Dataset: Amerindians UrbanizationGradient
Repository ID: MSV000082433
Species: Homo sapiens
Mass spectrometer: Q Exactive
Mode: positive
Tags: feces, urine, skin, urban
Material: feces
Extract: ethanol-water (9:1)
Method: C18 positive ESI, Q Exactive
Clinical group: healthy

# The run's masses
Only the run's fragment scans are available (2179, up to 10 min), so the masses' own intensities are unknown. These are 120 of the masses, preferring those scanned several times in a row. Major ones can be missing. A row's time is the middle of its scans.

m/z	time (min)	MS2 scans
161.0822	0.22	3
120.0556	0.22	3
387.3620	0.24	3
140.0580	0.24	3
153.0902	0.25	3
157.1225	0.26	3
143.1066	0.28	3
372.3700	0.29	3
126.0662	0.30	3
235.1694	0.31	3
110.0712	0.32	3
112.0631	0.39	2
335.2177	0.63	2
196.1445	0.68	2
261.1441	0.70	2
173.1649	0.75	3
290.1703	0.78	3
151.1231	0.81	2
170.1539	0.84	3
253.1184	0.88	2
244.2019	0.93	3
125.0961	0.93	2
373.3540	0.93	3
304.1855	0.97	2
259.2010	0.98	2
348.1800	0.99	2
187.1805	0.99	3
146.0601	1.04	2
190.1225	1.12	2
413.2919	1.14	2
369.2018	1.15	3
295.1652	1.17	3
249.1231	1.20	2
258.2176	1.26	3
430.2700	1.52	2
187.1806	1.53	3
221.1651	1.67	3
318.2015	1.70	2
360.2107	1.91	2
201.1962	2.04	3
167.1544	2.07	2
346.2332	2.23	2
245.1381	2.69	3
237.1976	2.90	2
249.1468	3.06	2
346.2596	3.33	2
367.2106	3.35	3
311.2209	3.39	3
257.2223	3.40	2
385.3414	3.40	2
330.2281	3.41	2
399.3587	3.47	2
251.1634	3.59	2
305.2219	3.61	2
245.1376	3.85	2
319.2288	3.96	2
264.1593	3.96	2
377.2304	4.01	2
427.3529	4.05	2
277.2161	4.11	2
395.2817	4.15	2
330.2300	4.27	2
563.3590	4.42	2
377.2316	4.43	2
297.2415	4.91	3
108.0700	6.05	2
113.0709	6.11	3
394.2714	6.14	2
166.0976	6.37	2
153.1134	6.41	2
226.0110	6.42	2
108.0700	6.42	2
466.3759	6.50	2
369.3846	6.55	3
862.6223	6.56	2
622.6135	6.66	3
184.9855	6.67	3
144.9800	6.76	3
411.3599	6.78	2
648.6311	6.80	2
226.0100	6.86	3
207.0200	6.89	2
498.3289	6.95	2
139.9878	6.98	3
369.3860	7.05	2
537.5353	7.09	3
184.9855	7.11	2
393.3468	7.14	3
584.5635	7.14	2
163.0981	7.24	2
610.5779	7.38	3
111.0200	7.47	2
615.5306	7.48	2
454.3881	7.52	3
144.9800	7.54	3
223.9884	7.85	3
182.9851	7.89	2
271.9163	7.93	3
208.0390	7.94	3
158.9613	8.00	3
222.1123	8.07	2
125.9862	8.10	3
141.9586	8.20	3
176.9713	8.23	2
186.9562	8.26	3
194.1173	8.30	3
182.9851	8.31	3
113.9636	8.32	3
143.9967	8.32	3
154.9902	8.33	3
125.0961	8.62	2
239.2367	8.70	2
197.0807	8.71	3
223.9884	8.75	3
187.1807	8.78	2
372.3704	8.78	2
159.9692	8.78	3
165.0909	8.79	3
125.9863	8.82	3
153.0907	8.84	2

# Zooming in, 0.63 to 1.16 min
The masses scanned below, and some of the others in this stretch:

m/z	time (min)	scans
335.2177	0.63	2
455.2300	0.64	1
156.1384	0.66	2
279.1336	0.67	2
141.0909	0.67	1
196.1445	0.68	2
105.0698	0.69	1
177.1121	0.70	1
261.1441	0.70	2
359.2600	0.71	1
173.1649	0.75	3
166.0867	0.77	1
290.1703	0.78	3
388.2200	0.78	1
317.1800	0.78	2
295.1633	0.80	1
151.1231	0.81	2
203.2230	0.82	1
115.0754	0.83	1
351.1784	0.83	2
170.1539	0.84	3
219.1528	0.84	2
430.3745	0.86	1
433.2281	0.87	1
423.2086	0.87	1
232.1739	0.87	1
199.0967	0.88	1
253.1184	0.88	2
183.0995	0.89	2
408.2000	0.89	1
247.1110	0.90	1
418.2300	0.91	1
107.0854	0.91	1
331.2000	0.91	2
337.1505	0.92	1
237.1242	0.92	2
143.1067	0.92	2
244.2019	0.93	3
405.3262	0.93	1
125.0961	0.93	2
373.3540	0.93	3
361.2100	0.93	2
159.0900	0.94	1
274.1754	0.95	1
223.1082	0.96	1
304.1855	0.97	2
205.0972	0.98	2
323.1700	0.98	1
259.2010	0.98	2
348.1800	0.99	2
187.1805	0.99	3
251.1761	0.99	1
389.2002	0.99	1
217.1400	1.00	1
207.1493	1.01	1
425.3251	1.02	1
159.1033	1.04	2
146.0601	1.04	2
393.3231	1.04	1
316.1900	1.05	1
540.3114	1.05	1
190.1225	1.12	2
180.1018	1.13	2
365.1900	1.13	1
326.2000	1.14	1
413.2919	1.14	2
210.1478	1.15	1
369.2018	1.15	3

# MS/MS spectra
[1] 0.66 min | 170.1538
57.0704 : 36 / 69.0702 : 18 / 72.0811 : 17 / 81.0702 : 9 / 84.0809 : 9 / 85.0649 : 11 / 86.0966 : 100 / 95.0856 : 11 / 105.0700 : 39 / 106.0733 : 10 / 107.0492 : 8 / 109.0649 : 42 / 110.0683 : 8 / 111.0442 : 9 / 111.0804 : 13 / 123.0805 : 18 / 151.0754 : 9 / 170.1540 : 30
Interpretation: Ion C10H20NO+, likely [M+H]+ of C10H19NO; structure open.
Annotated peaks:
- 170.1540: precursor
- 111.0804: C7H11O+
- 95.0856: C7H11+
- 86.0966: C5H12N+
- 85.0649: C5H9O+
- 84.0809: C5H10N+
- 81.0702: C6H9+
- 72.0811: C4H10N+
- 69.0702: C5H9+
- 57.0704: C4H9+

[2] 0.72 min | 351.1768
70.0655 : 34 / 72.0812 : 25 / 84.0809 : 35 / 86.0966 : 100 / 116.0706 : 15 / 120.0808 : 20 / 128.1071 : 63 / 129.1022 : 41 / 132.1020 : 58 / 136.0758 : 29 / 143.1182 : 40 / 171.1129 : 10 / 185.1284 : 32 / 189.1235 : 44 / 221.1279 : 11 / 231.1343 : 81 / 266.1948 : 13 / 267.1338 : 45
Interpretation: Ion C14H27N2O8+, likely [M+H]+ of C14H26N2O8; structure open. Likely class: Carboxylic acids and derivatives.
Annotated peaks:
- 267.1338: C13H19N2O4+
- 231.1343: C10H19N2O4+
- 221.1279: C12H17N2O2+
- 189.1235: C8H17N2O3+
- 185.1284: C9H17N2O2+
- 171.1129: C8H15N2O2+
- 143.1182: C7H15N2O+
- 136.0758: C8H10NO+
- 132.1020: C6H14NO2+
- 129.1022: C6H13N2O+
- 128.1071: C7H14NO+
- 120.0808: C8H10N+
- 116.0706: C5H10NO2+
- 86.0966: C5H12N+
- 84.0809: C5H10N+
- 72.0812: C4H10N+
- 70.0655: C4H8N+

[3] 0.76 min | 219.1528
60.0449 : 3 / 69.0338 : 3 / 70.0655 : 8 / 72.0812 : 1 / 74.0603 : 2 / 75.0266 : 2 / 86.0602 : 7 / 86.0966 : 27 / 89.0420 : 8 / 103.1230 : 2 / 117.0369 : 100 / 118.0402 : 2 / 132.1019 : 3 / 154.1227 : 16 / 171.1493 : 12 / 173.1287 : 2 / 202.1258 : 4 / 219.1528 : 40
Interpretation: [M+H]+ of C10H22N2OS, probably N-(5-aminopentyl)-4-methylsulfanylbutanamide, CSCCCC(=O)NCCCCCN.
Possible structures for C10H22N2OS [M+H]+ (probability):
- N-(5-aminopentyl)-4-methylsulfanylbutanamide, CSCCCC(=O)NCCCCCN, p=0.71
- something else, p=0.29
Annotated peaks:
- 219.1528: precursor
- 202.1258: C10H20NOS+
- 171.1493: C9H19N2O+
- 154.1227: C9H16NO+
- 117.0369: C5H9OS+ (*C(=O)CCCSC)
- 89.0420: C4H9S+ (*CCCSC)
- 86.0966: C5H12N+ (*CCCCCN)
- 86.0602: C4H8NO+
- 70.0655: C4H8N+

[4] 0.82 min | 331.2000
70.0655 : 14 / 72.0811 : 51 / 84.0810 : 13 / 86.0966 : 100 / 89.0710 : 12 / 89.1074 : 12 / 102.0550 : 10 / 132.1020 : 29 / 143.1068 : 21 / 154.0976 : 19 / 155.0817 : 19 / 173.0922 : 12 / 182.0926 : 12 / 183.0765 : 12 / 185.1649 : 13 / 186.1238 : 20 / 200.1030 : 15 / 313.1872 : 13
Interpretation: Ion C14H27N4O5+, likely [M+H]+ of C14H26N4O5; structure open.
Possible structures for C14H26N4O5 [M+H]+ (probability):
- Gln-Ala-Ile, CCC(C)C(NC(=O)C(C)NC(=O)C(N)CCC(N)=O)C(=O)O, p=0.06
- Gln-Ala-Leu, CC(C)CC(NC(=O)C(C)NC(=O)C(N)CCC(N)=O)C(=O)O, p=0.05
- something else, p=0.89
Annotated peaks:
- 313.1872: C14H25N4O4+
- 200.1030: C8H14N3O3+
- 186.1238: C8H16N3O2+
- 185.1649: C10H21N2O+
- 183.0765: C8H11N2O3+
- 182.0926: C8H12N3O2+
- 173.0922: C7H13N2O3+
- 155.0817: C7H11N2O2+
- 154.0976: C7H12N3O+
- 143.1068: C8H15O2+
- 132.1020: C6H14NO2+
- 102.0550: C4H8NO2+
- 89.1074: C4H13N2+
- 89.0710: C3H9N2O+
- 86.0966: C5H12N+
- 84.0810: C5H10N+
- 72.0811: C4H10N+
- 70.0655: C4H8N+

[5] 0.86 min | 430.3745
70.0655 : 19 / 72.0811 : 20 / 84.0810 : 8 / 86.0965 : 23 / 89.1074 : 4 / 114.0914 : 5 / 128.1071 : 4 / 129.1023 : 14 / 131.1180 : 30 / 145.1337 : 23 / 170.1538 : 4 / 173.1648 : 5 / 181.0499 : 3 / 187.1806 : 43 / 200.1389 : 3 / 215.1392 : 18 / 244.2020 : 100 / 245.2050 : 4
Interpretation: Fragments with one fitting formula: 86.0965 C5H12N+, 84.0810 C5H10N+, 72.0811 C4H10N+, 70.0655 C4H8N+. Often a marker: 86.0965 (leucine or isoleucine immonium), 70.0655 (proline immonium); isomers are possible.

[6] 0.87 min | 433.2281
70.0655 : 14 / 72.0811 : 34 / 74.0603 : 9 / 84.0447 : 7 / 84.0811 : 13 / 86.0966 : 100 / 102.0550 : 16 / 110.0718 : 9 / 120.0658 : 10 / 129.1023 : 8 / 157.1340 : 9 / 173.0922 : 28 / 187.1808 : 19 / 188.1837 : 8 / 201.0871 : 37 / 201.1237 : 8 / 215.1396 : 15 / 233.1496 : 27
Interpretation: Ion C18H33N4O8+, likely [M+H]+ of C18H32N4O8; structure open.
Possible structures for C18H32N4O8 [M+H]+ (probability):
- CC(C)CC(NC(=O)C(CCC(=O)O)NC(=O)C(C)N)C(=O)NC(C(=O)O)C(C)O (in silico), p=0.07
- CCC(C)C(NC(=O)C(CCC(=O)O)NC(=O)C(C)N)C(=O)NC(C(=O)O)C(C)O (in silico), p=0.03
- something else, p=0.90
Annotated peaks:
- 233.1496: C10H21N2O4+
- 215.1396: C10H19N2O3+
- 201.1237: C9H17N2O3+
- 201.0871: C8H13N2O4+
- 187.1808: C10H23N2O+
- 173.0922: C7H13N2O3+
- 157.1340: C8H17N2O+
- 129.1023: C6H13N2O+
- 120.0658: C4H10NO3+
- 110.0718: C5H8N3+
- 102.0550: C4H8NO2+
- 86.0966: C5H12N+
- 84.0811: C5H10N+
- 84.0447: C4H6NO+
- 74.0603: C3H8NO+
- 72.0811: C4H10N+
- 70.0655: C4H8N+

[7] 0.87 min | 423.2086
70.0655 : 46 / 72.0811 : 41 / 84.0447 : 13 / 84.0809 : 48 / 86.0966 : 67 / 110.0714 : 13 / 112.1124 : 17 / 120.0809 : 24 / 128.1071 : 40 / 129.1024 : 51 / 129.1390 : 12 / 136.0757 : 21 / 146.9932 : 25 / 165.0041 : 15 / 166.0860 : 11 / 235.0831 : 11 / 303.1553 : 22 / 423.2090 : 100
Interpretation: Ranked ion formulas (unconfirmed): C16H31N4O9+, score 0.11. Fragments with one fitting formula: 129.1390 C7H17N2+, 120.0809 C8H10N+, 112.1124 C7H14N+, 86.0966 C5H12N+, 84.0809 C5H10N+, 84.0447 C4H6NO+, 72.0811 C4H10N+, 70.0655 C4H8N+. Often a marker: 120.0809 (phenylalanine immonium), 86.0966 (leucine or isoleucine immonium), 84.0809 (lysine or pipecolate immonium); isomers are possible.

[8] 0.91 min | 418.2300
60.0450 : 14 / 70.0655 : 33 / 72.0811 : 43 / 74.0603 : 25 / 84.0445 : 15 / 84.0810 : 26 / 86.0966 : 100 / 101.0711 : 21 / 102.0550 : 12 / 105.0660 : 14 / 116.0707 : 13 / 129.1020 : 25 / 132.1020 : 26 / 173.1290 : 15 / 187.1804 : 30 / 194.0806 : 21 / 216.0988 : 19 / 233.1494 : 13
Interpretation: Ion C17H32N5O7+, likely [M+H]+ of C17H31N5O7; structure open.
Annotated peaks:
- 233.1494: C10H21N2O4+
- 216.0988: C8H14N3O4+
- 194.0806: C10H12NO3+
- 187.1804: C10H23N2O+
- 173.1290: C8H17N2O2+
- 132.1020: C6H14NO2+
- 129.1020: C6H13N2O+
- 116.0707: C5H10NO2+
- 105.0660: C3H9N2O2+
- 102.0550: C4H8NO2+
- 101.0711: C4H9N2O+
- 86.0966: C5H12N+
- 84.0810: C5H10N+
- 84.0445: C4H6NO+
- 74.0603: C3H8NO+
- 72.0811: C4H10N+
- 70.0655: C4H8N+
- 60.0450: C2H6NO+

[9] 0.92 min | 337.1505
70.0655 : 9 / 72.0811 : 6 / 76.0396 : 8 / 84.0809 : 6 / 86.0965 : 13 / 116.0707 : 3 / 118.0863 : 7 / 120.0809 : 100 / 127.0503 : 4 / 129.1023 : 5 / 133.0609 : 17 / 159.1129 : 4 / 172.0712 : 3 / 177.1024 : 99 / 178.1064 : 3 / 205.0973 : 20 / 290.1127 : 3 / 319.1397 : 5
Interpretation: [M+H]+ of C15H20N4O5; a weak lead is NCC(=O)NC(Cc1ccccc1)C(=O)NCC(=O)NCC(=O)O or something close to it. Likely class: Polypeptides.
Annotated peaks:
- 319.1397: C15H19N4O4+
- 205.0973: C11H13N2O2+
- 177.1024: C10H13N2O+
- 133.0609: C4H9N2O3+
- 129.1023: C6H13N2O+
- 120.0809: C8H10N+
- 118.0863: C5H12NO2+
- 86.0965: C5H12N+
- 84.0809: C5H10N+
- 76.0396: C2H6NO2+
- 72.0811: C4H10N+
- 70.0655: C4H8N+

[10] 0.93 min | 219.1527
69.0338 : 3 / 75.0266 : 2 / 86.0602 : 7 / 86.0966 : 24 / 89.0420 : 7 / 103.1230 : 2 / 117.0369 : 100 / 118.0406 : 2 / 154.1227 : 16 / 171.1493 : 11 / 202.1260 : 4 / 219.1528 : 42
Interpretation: Ion formula C10H23N2OS+; adduct and structure open. Likely class: Carboximidic acids and derivatives.
Annotated peaks:
- 219.1528: precursor
- 171.1493: C9H19N2O+
- 154.1227: C9H16NO+
- 117.0369: C5H9OS+
- 89.0420: C4H9S+
- 86.0966: C5H12N+
- 86.0602: C4H8NO+

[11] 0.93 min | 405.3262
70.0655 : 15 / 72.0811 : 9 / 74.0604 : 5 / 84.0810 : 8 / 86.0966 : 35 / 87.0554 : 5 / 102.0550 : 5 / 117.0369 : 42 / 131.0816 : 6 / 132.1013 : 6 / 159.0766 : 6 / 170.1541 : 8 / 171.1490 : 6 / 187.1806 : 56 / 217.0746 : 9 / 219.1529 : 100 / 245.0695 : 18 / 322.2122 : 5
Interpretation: Fragments with one fitting formula: 159.0766 C6H11N2O3+, 131.0816 C5H11N2O2+, 87.0554 C3H7N2O+, 86.0966 C5H12N+, 84.0810 C5H10N+, 74.0604 C3H8NO+, 72.0811 C4H10N+, 70.0655 C4H8N+. Often a marker: 86.0966 (leucine or isoleucine immonium), 70.0655 (proline immonium); isomers are possible.

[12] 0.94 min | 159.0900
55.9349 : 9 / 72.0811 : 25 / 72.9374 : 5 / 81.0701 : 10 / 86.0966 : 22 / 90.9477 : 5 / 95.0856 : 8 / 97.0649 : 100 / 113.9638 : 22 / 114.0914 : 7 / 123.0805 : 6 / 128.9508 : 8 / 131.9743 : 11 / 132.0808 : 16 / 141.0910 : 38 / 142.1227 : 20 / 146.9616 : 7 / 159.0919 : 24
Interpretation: Fragments with one fitting formula: 132.0808 C9H10N+, 95.0856 C7H11+, 86.0966 C5H12N+, 81.0701 C6H9+. Often a marker: 86.0966 (leucine or isoleucine immonium); isomers are possible.

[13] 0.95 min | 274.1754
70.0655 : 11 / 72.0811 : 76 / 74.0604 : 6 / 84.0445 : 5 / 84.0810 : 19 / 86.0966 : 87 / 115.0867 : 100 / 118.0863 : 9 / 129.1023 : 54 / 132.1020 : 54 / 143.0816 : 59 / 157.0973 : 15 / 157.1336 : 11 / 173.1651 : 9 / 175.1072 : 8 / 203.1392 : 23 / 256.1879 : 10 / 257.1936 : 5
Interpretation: Ion C12H24N3O4+, likely [M+H]+ of C12H23N3O4; structure open.
Annotated peaks:
- 203.1392: C9H19N2O3+
- 175.1072: C7H15N2O3+
- 173.1651: C9H21N2O+
- 157.1336: C8H17N2O+
- 157.0973: C7H13N2O2+
- 143.0816: C6H11N2O2+
- 132.1020: C6H14NO2+
- 129.1023: C6H13N2O+
- 118.0863: C5H12NO2+
- 115.0867: C5H11N2O+
- 86.0966: C5H12N+
- 84.0810: C5H10N+
- 84.0445: C4H6NO+
- 74.0604: C3H8NO+
- 72.0811: C4H10N+
- 70.0655: C4H8N+

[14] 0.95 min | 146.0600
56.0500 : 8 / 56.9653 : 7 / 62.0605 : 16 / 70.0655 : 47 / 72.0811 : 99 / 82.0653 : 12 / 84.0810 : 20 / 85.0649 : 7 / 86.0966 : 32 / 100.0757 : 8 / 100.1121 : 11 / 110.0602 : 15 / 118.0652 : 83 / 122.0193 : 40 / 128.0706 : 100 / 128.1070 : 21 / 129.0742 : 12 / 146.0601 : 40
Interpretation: Ion formula probably C9H8NO+. Possibly formed in the source. Much of the strong signal is not assigned to this ion.

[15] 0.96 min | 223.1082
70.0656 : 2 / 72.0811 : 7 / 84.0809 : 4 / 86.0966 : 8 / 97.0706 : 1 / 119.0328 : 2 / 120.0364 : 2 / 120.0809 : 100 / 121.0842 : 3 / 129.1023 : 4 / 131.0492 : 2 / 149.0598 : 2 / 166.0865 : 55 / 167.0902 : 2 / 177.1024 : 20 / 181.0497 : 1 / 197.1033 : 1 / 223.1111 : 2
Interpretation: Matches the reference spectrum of Glycyl-L-phenylalanine. Formula C11H14N2O3, ion [M+H]+, structure O=C(CN)NC(Cc1ccccc1)C(=O)O. Class: Organic acids and derivatives > Carboxylic acids and derivatives.
Annotated peaks:
- 177.1024: C10H13N2O+
- 166.0865: C9H12NO2+ (*NC(Cc1ccccc1)C(=O)O)
- 149.0598: C9H9O2+ (*C(Cc1ccccc1)C(=O)O)
- 131.0492: C9H7O+
- 120.0809: C8H10N+ phenylalanine immonium

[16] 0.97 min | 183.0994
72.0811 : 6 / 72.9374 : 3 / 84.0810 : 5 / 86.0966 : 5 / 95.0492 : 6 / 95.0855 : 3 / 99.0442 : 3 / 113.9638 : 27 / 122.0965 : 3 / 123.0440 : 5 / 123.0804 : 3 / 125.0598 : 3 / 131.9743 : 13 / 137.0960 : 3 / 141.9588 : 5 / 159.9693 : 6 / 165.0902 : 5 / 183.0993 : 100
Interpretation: Ion formula C6H11N6O+; adduct and structure open. A better scan would help confirm this.

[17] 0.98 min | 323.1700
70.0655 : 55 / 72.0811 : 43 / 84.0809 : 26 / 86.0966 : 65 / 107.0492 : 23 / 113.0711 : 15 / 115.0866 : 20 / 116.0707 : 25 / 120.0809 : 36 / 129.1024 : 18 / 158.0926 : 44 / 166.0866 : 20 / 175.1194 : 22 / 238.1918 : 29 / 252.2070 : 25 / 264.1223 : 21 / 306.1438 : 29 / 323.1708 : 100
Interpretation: Ion C15H23N4O4+, likely [M+H]+ of C15H22N4O4; structure open. Likely class: Carboxylic acids and derivatives.
Annotated peaks:
- 323.1708: precursor
- 306.1438: C15H20N3O4+
- 264.1223: C14H18NO4+
- 175.1194: C6H15N4O2+
- 166.0866: C9H12NO2+
- 158.0926: C6H12N3O2+
- 129.1024: C6H13N2O+
- 120.0809: C8H10N+
- 116.0707: C5H10NO2+
- 115.0866: C5H11N2O+
- 113.0711: C5H9N2O+
- 107.0492: C7H7O+
- 86.0966: C5H12N+
- 84.0809: C5H10N+
- 72.0811: C4H10N+
- 70.0655: C4H8N+

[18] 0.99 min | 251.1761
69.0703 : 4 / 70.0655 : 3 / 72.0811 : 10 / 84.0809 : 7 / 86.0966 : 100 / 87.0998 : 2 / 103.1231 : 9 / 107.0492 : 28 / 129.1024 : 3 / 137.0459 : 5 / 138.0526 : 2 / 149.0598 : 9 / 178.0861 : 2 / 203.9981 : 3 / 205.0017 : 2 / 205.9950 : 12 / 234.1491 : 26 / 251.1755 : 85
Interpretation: Ion C14H23N2O2+, likely [M+H]+ of C14H22N2O2; structure open.
Possible structures for C14H22N2O2 [M+H]+ (probability):
- NCCCCCNC(=O)CCc1ccc(O)cc1 (in silico), p=0.22
- something else, p=0.78
Annotated peaks:
- 251.1755: precursor
- 234.1491: C14H20NO2+
- 149.0598: C9H9O2+
- 107.0492: C7H7O+
- 103.1231: C5H15N2+
- 86.0966: C5H12N+
- 84.0809: C5H10N+
- 72.0811: C4H10N+
- 69.0703: C5H9+

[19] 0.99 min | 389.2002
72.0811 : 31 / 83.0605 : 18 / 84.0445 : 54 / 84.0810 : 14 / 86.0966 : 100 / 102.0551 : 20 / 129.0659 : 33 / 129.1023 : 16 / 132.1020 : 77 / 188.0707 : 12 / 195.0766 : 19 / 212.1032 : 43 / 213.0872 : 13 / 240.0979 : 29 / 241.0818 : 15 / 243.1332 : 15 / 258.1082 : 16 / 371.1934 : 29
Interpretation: Ion C16H29N4O7+, likely [M+H]+ of C16H28N4O7; structure open. Likely class: Carboxylic acids and derivatives.
Possible structures for C16H28N4O7 [M+H]+ (probability):
- Gln-Glu-Leu, CC(C)CC(NC(=O)C(CCC(=O)O)NC(=O)C(N)CCC(N)=O)C(=O)O, p=0.34
- Gln-Glu-Ile, CCC(C)C(NC(=O)C(CCC(=O)O)NC(=O)C(N)CCC(N)=O)C(=O)O, p=0.09
- Glu-Gln-Leu, CC(C)CC(NC(=O)C(CCC(N)=O)NC(=O)C(N)CCC(=O)O)C(=O)O, p=0.08
- something else, p=0.49
Annotated peaks:
- 371.1934: C16H27N4O6+
- 258.1082: C10H16N3O5+
- 243.1332: C11H19N2O4+
- 241.0818: C10H13N2O5+
- 240.0979: C10H14N3O4+
- 213.0872: C9H13N2O4+
- 212.1032: C9H14N3O3+
- 195.0766: C9H11N2O3+
- 188.0707: C11H10NO2+
- 132.1020: C6H14NO2+
- 129.1023: C6H13N2O+
- 129.0659: C5H9N2O2+
- 102.0551: C4H8NO2+
- 86.0966: C5H12N+
- 84.0810: C5H10N+
- 84.0445: C4H6NO+
- 83.0605: C4H7N2+
- 72.0811: C4H10N+

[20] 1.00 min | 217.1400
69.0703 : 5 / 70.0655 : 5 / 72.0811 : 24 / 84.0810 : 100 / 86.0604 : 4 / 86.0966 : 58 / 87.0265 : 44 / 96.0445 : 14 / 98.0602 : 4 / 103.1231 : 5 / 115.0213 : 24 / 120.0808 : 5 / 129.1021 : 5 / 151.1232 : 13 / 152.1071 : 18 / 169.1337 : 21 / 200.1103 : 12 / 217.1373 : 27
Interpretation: No confident match or formula.

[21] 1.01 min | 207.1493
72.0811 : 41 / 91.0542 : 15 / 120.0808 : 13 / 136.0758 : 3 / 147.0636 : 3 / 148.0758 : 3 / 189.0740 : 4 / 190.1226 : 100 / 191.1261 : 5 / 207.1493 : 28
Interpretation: Ion formula C12H19N2O+; adduct and structure open. Likely class: Benzene and substituted derivatives.
Annotated peaks:
- 207.1493: precursor
- 190.1226: C12H16NO+
- 120.0808: C8H10N+
- 91.0542: C7H7+
- 72.0811: C4H10N+

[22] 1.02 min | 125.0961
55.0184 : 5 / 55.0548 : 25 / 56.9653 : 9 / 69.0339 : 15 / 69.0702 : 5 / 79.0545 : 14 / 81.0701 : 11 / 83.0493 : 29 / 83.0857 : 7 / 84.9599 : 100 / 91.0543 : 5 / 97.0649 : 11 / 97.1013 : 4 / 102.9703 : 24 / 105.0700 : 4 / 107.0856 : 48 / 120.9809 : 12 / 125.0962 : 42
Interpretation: Ion C8H13O+, likely [M+H]+ of C8H12O; structure open. Likely class: Organooxygen compounds.
Possible structures for C8H12O [M+H]+ (probability):
- 3,5-Dimethyl-2-cyclohexen-1-one, CC1=CC(=O)CC(C)C1, p=0.04
- 3,4-dimethylcyclohex-2-en-1-one, CC1=CC(=O)CCC1C, p=0.04
- 2,5-dimethylcyclohex-2-en-1-one, CC1=CCC(C)CC1=O, p=0.04
- something else, p=0.88
Annotated peaks:
- 125.0962: precursor
- 107.0856: C8H11+
- 97.0649: C6H9O+
- 91.0543: C7H7+
- 83.0857: C6H11+
- 83.0493: C5H7O+
- 81.0701: C6H9+
- 79.0545: C6H7+
- 69.0702: C5H9+
- 69.0339: C4H5O+
- 55.0548: C4H7+
- 55.0184: C3H3O+

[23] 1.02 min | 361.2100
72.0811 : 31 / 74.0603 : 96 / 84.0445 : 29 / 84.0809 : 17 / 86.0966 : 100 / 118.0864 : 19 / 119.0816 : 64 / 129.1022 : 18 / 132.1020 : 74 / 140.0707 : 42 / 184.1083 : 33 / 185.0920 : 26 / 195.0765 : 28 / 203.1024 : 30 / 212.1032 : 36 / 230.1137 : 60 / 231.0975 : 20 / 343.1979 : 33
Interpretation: Ion C15H29N4O6+, likely [M+H]+ of C15H28N4O6; structure open.
Annotated peaks:
- 343.1979: C15H27N4O5+
- 231.0975: C9H15N2O5+
- 230.1137: C9H16N3O4+
- 212.1032: C9H14N3O3+
- 203.1024: C8H15N2O4+
- 195.0765: C9H11N2O3+
- 185.0920: C8H13N2O3+
- 184.1083: C8H14N3O2+
- 140.0707: C7H10NO2+
- 132.1020: C6H14NO2+
- 129.1022: C6H13N2O+
- 119.0816: C4H11N2O2+
- 118.0864: C5H12NO2+
- 86.0966: C5H12N+
- 84.0809: C5H10N+
- 84.0445: C4H6NO+
- 74.0603: C3H8NO+
- 72.0811: C4H10N+

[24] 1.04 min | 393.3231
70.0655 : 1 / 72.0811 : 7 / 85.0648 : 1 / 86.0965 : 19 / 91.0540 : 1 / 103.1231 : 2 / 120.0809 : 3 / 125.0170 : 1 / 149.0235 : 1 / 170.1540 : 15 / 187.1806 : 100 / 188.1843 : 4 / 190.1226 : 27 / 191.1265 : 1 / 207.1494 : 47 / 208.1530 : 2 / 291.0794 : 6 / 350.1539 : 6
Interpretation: Fragments with one fitting formula: 86.0965 C5H12N+, 72.0811 C4H10N+. Often a marker: 86.0965 (leucine or isoleucine immonium); isomers are possible.

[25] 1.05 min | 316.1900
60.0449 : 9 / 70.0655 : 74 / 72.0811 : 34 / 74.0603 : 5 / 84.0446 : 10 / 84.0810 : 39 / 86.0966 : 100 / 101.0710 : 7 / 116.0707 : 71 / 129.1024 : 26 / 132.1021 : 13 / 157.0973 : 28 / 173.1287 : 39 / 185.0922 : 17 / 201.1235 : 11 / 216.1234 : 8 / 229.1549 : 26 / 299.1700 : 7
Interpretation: Ranked ion formulas (unconfirmed): C19H26NO3+, score 0.38. Fragments with one fitting formula: 116.0707 C5H10NO2+, 101.0710 C4H9N2O+, 86.0966 C5H12N+, 84.0810 C5H10N+, 84.0446 C4H6NO+, 74.0603 C3H8NO+, 72.0811 C4H10N+, 70.0655 C4H8N+, 60.0449 C2H6NO+. Often a marker: 86.0966 (leucine or isoleucine immonium), 84.0810 (lysine or pipecolate immonium), 70.0655 (proline immonium); isomers are possible.

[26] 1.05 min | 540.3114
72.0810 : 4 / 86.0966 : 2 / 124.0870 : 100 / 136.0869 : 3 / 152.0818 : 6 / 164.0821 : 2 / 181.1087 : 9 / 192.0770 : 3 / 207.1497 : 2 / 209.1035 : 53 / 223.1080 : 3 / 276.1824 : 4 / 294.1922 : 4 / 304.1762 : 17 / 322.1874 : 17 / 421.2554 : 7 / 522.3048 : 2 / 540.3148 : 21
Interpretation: Ion C24H42N7O7+, likely [M+H]+ of C24H41N7O7; structure open. Likely class: Polypeptides.
Annotated peaks:
- 540.3148: precursor
- 421.2554: C20H33N6O4+
- 209.1035: C9H13N4O2+
- 181.1087: C8H13N4O+
- 152.0818: C7H10N3O+
- 124.0870: C6H10N3+
- 72.0810: C4H10N+

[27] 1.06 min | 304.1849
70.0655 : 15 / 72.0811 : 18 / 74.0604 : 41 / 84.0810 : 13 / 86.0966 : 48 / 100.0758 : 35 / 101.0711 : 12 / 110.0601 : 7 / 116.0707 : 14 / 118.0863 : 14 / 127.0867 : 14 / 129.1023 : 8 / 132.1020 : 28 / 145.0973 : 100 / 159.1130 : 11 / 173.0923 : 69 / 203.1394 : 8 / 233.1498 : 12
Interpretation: Ion C13H26N3O5+, likely [M+H]+ of C13H25N3O5; structure open. Likely class: Polypeptides.
Possible structures for C13H25N3O5 [M+H]+ (probability):
- Thr-Ala-Ile, CCC(C)C(NC(=O)C(C)NC(=O)C(N)C(C)O)C(=O)O, p=0.26
- Thr-Ala-Leu, CC(C)CC(NC(=O)C(C)NC(=O)C(N)C(C)O)C(=O)O, p=0.09
- something else, p=0.65
Annotated peaks:
- 233.1498: C10H21N2O4+
- 203.1394: C9H19N2O3+
- 173.0923: C7H13N2O3+
- 159.1130: C7H15N2O2+
- 145.0973: C6H13N2O2+
- 132.1020: C6H14NO2+
- 129.1023: C6H13N2O+
- 127.0867: C6H11N2O+
- 118.0863: C5H12NO2+
- 116.0707: C5H10NO2+
- 110.0601: C6H8NO+
- 101.0711: C4H9N2O+
- 100.0758: C5H10NO+
- 86.0966: C5H12N+
- 84.0810: C5H10N+
- 74.0604: C3H8NO+
- 72.0811: C4H10N+
- 70.0655: C4H8N+

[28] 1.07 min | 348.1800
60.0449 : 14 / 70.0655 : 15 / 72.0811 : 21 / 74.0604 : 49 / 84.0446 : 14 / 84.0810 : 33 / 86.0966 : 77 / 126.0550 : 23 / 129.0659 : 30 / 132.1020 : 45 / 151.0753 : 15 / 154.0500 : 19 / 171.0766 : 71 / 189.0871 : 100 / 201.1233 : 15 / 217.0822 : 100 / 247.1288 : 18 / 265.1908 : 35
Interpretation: Ion formula probably C19H26NO5+. A better scan would help confirm this. Much of the strong signal is not assigned to this ion.

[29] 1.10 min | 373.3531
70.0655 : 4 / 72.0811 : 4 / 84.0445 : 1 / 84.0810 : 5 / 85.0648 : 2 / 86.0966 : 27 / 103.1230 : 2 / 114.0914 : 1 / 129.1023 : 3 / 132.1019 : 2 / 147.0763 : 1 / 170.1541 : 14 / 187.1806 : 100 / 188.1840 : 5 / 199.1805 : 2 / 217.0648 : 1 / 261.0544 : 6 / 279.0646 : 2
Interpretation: Ion formula C20H45N4O2+; adduct and structure open.
Annotated peaks:
- 187.1806: C10H23N2O+
- 170.1541: C10H20NO+
- 86.0966: C5H12N+
- 84.0810: C5H10N+
- 72.0811: C4H10N+
- 70.0655: C4H8N+

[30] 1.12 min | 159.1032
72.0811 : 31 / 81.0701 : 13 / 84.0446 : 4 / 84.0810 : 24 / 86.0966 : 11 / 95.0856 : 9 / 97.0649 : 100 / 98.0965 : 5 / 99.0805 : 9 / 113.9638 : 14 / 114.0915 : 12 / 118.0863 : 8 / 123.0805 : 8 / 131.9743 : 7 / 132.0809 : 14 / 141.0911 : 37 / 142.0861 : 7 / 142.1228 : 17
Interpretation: Fragments with one fitting formula: 132.0809 C9H10N+, 98.0965 C6H12N+, 95.0856 C7H11+, 84.0810 C5H10N+, 81.0701 C6H9+. Often a marker: 84.0810 (lysine or pipecolate immonium); isomers are possible.

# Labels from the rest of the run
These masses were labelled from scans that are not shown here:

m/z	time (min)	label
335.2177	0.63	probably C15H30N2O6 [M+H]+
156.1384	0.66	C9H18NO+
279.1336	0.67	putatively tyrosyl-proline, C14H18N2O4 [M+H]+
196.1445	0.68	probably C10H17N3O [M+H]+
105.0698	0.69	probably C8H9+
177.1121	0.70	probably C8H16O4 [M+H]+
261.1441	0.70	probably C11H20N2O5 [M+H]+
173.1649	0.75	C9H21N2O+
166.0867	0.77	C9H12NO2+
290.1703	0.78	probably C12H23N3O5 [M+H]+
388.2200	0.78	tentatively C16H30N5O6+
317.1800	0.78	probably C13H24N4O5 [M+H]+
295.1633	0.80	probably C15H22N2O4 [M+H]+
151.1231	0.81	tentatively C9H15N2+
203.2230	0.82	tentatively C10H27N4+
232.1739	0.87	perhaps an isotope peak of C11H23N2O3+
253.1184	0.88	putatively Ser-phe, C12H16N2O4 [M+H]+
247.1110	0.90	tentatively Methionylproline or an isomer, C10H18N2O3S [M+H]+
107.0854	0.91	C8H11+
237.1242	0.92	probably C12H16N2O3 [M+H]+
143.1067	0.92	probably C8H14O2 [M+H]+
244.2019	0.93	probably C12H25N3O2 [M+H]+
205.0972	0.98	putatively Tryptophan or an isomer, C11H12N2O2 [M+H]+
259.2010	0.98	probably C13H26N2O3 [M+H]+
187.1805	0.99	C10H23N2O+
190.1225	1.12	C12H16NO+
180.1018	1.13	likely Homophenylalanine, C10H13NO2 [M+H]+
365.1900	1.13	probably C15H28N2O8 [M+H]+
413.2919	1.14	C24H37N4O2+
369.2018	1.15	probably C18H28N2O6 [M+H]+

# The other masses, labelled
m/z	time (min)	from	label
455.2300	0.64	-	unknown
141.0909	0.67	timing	probably [M+H-2H2O]+ of the molecule that gives 177.1121 (C8H16O4)
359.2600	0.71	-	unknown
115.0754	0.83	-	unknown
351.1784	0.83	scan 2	probably C14H26N2O8 [M+H]+
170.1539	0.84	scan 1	probably C10H19NO [M+H]+
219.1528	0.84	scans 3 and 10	likely N-(5-aminopentyl)-4-methylsulfanylbutanamide, C10H22N2OS [M+H]+
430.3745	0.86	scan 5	unknown
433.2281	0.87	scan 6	probably C18H32N4O8 [M+H]+
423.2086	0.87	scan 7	unknown
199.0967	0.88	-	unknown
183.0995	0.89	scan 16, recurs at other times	probably C6H11N6O+ (perhaps background, or a peak's tail)
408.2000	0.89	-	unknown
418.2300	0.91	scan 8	probably C17H31N5O7 [M+H]+
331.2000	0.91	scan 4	probably C14H26N4O5 [M+H]+
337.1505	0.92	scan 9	tentatively NCC(=O)NC(Cc1ccccc1)C(=O)NCC(=O)NCC(=O)O or an isomer, C15H20N4O5 [M+H]+
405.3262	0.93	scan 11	unknown
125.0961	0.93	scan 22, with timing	probably [M+H-H2O]+ of the molecule that gives 143.1067 (C8H14O2)
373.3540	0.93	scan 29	C20H45N4O2+
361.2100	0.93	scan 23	probably C15H28N4O6 [M+H]+
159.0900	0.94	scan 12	unknown
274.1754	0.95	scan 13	probably C12H23N3O4 [M+H]+
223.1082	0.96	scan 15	putatively Glycyl-L-phenylalanine, C11H14N2O3 [M+H]+
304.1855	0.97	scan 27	probably C13H25N3O5 [M+H]+
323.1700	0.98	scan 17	probably C15H22N4O4 [M+H]+
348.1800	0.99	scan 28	tentatively C19H26NO5+ (the spectrum may be mixed)
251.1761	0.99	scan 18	probably C14H22N2O2 [M+H]+
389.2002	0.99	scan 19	probably C16H28N4O7 [M+H]+
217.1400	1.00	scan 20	unknown
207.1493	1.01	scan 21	C12H19N2O+
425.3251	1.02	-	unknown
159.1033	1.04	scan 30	unknown
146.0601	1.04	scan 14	tentatively C9H8NO+ (the spectrum may be mixed)
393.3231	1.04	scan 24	unknown
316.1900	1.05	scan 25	unknown
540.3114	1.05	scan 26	probably C24H41N7O7 [M+H]+
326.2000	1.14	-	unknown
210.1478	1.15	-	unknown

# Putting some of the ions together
- At 0.70 min, 2 masses probably come from one molecule, C8H16O4: 177.1121 [M+H]+ and 141.0909 [M+H-2H2O]+.
- At 0.92 min, 2 masses probably come from one molecule, C8H14O2: 143.1067 [M+H]+ and 125.0961 [M+H-H2O]+.